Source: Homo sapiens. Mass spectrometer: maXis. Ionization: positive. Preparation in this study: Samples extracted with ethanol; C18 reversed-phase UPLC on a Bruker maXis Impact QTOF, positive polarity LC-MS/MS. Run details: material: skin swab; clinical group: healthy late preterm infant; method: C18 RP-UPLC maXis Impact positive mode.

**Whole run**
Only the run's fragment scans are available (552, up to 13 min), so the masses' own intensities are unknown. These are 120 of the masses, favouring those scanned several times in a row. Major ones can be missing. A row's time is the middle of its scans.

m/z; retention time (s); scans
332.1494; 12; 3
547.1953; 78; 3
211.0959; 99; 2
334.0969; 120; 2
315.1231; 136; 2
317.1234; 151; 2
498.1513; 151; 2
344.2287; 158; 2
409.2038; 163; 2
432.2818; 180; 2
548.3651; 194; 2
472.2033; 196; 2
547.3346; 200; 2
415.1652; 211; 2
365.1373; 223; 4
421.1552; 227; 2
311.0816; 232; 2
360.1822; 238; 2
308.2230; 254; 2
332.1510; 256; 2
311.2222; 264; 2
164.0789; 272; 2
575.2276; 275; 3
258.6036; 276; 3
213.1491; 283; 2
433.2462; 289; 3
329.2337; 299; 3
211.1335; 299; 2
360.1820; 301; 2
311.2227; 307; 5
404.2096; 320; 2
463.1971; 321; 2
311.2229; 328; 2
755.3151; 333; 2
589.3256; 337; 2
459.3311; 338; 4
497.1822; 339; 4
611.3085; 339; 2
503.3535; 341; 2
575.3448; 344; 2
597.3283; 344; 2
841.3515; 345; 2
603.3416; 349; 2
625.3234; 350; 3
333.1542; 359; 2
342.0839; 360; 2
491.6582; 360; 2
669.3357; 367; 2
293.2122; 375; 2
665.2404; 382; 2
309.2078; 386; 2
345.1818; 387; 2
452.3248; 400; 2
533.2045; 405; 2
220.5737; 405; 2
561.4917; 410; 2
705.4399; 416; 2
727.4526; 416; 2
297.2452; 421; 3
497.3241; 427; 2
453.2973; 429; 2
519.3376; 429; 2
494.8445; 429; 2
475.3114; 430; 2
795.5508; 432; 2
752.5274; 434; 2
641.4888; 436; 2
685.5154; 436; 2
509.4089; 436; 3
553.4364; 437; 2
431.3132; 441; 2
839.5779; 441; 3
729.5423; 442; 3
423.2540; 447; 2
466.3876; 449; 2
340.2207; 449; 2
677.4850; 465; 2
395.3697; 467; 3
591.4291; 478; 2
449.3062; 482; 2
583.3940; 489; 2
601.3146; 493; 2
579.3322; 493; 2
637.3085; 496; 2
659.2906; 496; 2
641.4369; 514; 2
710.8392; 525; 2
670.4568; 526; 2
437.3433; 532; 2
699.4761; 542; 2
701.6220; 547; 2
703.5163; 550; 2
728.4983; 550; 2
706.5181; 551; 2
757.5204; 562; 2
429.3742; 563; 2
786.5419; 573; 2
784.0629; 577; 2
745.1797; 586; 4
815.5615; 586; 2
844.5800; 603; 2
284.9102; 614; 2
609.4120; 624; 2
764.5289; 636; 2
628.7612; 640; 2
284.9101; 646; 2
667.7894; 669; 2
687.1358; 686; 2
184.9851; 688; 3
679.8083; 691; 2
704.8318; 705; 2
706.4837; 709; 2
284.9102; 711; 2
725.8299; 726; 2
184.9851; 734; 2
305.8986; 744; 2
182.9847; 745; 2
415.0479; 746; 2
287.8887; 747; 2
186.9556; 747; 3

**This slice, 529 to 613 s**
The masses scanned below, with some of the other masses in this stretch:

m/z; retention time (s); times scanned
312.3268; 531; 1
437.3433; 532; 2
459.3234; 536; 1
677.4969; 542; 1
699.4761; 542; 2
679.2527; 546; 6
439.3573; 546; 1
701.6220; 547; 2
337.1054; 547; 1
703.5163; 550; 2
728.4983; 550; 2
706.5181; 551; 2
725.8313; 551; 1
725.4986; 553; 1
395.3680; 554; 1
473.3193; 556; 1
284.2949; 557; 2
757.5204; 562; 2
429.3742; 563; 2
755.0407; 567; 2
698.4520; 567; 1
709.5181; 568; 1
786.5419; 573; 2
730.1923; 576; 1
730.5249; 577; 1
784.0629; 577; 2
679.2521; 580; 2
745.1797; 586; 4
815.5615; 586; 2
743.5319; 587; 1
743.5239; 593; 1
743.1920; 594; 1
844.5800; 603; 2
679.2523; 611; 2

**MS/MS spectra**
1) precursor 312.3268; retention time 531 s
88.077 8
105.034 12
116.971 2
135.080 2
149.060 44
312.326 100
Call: The ion is C20H42NO+. A better scan would help confirm this.

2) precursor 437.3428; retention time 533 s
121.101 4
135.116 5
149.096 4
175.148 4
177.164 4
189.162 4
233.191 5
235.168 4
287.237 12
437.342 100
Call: The ion is C30H45O2+. (p = 0.98). Likely class: Prenol lipids. A better scan would help confirm this.
Fragment ions: 121.101: C9H13+; 135.116: C10H15+; 149.096: C10H13O+; 175.148: C13H19+; 177.164: C13H21+; 189.162: C14H21+; 233.191: C16H25O+; 235.168: C15H23O2+; 287.237: C20H31O+; 437.342: precursor
Possible structures for C30H44O2 [M+H]+ (probability): CC1CCC2(C)CCC3(C)C(=CC(=O)C4C5(C)C=CC(=O)C(C)(C)C5CCC43C)C2C1C (in silico) 0.05; CC1(C)CCC2(C)CCC3(C)C(=CC(=O)C4C5(C)C=CC(=O)C(C)(C)C5CCC43C)C2C1 (in silico) 0.05; not listed 0.90

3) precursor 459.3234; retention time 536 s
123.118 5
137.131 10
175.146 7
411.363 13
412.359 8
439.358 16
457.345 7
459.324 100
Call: The ion is C30H44NaO2+. Another ion of the same compound would help confirm this.

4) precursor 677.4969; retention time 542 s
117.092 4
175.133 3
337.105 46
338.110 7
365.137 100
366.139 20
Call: Tentative formulas, best first: C47H65O3+, score 0.11.

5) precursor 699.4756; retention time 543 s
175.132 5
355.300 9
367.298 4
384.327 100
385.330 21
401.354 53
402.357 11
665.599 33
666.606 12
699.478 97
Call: Best ion formula, uncertain: C38H69NO8P+. What was isolated is the M+1 isotope of that ion. (p = 0.52)

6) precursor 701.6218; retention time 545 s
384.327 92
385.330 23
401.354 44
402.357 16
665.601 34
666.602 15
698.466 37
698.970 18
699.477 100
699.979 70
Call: Best ion formula, uncertain: C44H81N2O4+.

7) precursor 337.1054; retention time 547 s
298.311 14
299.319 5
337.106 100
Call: Best ion formula, uncertain: C18H18NaO5+. A better scan would help confirm this.

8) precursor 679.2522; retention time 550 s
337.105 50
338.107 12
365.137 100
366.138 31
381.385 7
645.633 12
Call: Tentative formulas, best first: C38H40NaO10+, score 0.16; C40H39O10+, score 0.15.

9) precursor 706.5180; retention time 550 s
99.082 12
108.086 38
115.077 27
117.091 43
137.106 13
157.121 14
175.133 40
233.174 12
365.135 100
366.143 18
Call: Best ion formula, uncertain: C41H73NO6P+. Another ion of the same compound would help confirm this.

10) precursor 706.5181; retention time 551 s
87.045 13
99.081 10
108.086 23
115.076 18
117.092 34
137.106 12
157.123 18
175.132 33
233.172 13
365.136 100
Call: Best ion formula, uncertain: C41H73NO6P+. Another ion of the same compound would help confirm this.

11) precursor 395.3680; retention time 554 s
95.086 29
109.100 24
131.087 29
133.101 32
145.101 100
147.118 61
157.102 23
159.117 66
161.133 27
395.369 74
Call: Best ion formula, uncertain: C29H47+. (p = 0.88). Likely class: Steroids and steroid derivatives.
Fragment ions: 95.086: C7H11+; 109.100: C8H13+; 131.087: C10H11+; 133.101: C10H13+; 145.101: C11H13+; 147.118: C11H15+; 157.102: C12H13+; 159.117: C12H15+; 161.133: C12H17+; 395.369: precursor
Possible structures (probability): Ikshusterol, CCC(CCC(C)C1CCC2C3C(O)C=C4CC(O)CCC4(C)C3CCC12C)C(C)C as [M+H-2H2O]+ 0.19; Stigmast-4-ene-3,6-diol, CCC(CCC(C)C1CCC2C3CC(O)C4=CC(O)CCC4(C)C3CCC12C)C(C)C as [M+H-2H2O]+ 0.04; CCC(CCC(C)C1CCC2C3C=CC4=CC=CCC4(C)C3CCC12C)C(C)C as [M+H]+ 0.04; not listed 0.73

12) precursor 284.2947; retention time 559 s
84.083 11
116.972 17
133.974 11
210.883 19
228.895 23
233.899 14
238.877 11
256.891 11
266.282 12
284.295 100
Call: Ion C18H38NO+, likely [M+H]+ of C18H37NO; structure open.

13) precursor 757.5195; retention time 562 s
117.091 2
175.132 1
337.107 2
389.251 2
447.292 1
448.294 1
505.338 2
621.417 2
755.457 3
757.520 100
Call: Best ion formula, uncertain: C42H75N2NaO6P+. Another ion of the same compound would help confirm this. (p = 0.74).
Fragment ions: 117.091: C6H13O2+; 175.132: C9H19O3+; 757.520: precursor

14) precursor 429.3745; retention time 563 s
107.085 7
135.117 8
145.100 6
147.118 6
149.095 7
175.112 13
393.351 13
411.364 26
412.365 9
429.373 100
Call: Tentatively CCC(CCC(C)C1CCC2C3C(=O)C=C4CC(O)CCC4(C)C3CCC12C)C(C)C or a related isomer (C29H48O2, [M+H]+). (p = 0.51). Likely class: Steroids and steroid derivatives.
Fragment ions: 107.085: C8H11+; 135.117: C10H15+; 145.100: C11H13+; 147.118: C11H15+; 149.095: C10H13O+; 175.112: C12H15O+; 393.351: C29H45+ loss of 2 H2O; 411.364: C29H47O+ loss of H2O; 429.373: precursor
Possible structures for C29H48O2 [M+H]+ (probability): CCC(CCC(C)C1CCC2C3C(=O)C=C4CC(O)CCC4(C)C3CCC12C)C(C)C 0.35; CCC(CCC(C)C1CCC2C3C(C=O)=C4CC(O)CCC4(C)C3CCC12C)C(C)C 0.07; Stigmastane-3,6-dione, CCC(CCC(C)C1CCC2C3CC(=O)C4CC(=O)CCC4(C)C3CCC12C)C(C)C 0.05; not listed 0.53

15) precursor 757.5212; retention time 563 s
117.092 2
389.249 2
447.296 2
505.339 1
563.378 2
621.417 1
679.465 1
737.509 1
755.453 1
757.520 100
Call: Best ion formula, uncertain: C42H75N2NaO6P+. Another ion of the same compound would help confirm this. (p = 0.83).
Fragment ions: 117.092: C6H13O2+; 757.520: precursor

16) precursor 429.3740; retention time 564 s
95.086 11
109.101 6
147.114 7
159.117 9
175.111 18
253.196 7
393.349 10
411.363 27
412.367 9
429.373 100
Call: Tentatively CCC(CCC(C)C1CCC2C3C(=O)C=C4CC(O)CCC4(C)C3CCC12C)C(C)C or a related isomer (C29H48O2, [M+H]+). (p = 0.50). Likely class: Steroids and steroid derivatives.
Fragment ions: 95.086: C7H11+; 109.101: C8H13+; 159.117: C12H15+; 175.111: C12H15O+; 393.349: C29H45+ loss of 2 H2O; 411.363: C29H47O+ loss of H2O; 429.373: precursor
Possible structures for C29H48O2 [M+H]+ (probability): CCC(CCC(C)C1CCC2C3C(=O)C=C4CC(O)CCC4(C)C3CCC12C)C(C)C 0.24; 6alpha-hydroxystigmast-4-en-3-one, CCC(CCC(C)C1CCC2C3CC(O)C4=CC(=O)CCC4(C)C3CCC12C)C(C)C 0.10; CCC(CCC(C)C1CCC2C3C(C=O)=C4CC(O)CCC4(C)C3CCC12C)C(C)C 0.05; not listed 0.61

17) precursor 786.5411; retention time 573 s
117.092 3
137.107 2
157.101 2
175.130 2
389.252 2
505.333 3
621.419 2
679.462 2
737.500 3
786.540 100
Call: Best ion formula, uncertain: C44H78NNaO7P+. Another ion of the same compound would help confirm this.

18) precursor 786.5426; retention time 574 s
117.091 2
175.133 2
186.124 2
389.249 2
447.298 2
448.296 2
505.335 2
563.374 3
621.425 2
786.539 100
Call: Best ion formula, uncertain: C44H78NNaO7P+. Another ion of the same compound would help confirm this. (p = 0.77).
Fragment ions: 117.091: C6H13O2+; 175.133: C9H19O3+; 186.124: C11H17NNa+; 447.298: C25H45NaO3P+; 786.539: precursor

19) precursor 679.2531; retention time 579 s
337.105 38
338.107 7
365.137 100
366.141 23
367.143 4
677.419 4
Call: Tentative formulas, best first: C40H39O10+, score 0.17.

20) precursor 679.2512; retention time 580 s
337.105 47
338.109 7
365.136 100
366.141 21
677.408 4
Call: Tentative formulas, best first: C40H39O10+, score 0.11.

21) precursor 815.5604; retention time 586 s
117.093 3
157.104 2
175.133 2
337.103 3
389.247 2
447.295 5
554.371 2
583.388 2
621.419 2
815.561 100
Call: Best ion formula, uncertain: C46H81NaO8P+. Another ion of the same compound would help confirm this. (p = 0.73).
Fragment ions: 117.093: C6H13O2+; 175.133: C9H19O3+; 583.388: C34H57NaO4P+; 815.561: precursor

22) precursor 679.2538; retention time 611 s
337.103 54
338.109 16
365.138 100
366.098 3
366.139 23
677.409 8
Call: Tentative formulas, best first: C40H39O10+, score 0.14.

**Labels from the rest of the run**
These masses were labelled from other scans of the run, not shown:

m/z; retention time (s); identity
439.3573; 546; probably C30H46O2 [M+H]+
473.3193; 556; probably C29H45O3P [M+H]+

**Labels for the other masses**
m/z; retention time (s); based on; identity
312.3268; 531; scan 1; probably C20H42NO+
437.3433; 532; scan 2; probably C30H45O2+
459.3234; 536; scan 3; probably C30H44NaO2+
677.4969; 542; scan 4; unknown
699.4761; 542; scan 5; perhaps an isotope peak of C38H69NO8P+
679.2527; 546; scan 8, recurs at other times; unknown (perhaps background, or a peak's tail)
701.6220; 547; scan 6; tentatively C44H81N2O4+
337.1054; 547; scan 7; tentatively C18H18NaO5+
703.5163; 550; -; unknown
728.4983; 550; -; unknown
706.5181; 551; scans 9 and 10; tentatively C41H73NO6P+
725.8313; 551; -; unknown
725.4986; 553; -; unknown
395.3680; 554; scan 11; tentatively C29H47+
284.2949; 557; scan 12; probably C18H37NO [M+H]+
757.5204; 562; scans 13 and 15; tentatively C42H75N2NaO6P+
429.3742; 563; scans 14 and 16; tentatively CCC(CCC(C)C1CCC2C3C(=O)C=C4CC(O)CCC4(C)C3CCC12C)C(C)C or an isomer, C29H48O2 [M+H]+
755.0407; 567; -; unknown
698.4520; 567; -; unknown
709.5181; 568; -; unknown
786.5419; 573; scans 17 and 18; tentatively C44H78NNaO7P+
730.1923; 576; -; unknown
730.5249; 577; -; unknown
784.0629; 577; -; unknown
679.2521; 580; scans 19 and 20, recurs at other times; unknown (perhaps background, or a peak's tail)
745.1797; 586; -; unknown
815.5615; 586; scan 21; tentatively C46H81NaO8P+
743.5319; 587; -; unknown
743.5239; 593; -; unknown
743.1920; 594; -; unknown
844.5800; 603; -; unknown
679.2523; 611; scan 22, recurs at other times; unknown (perhaps background, or a peak's tail)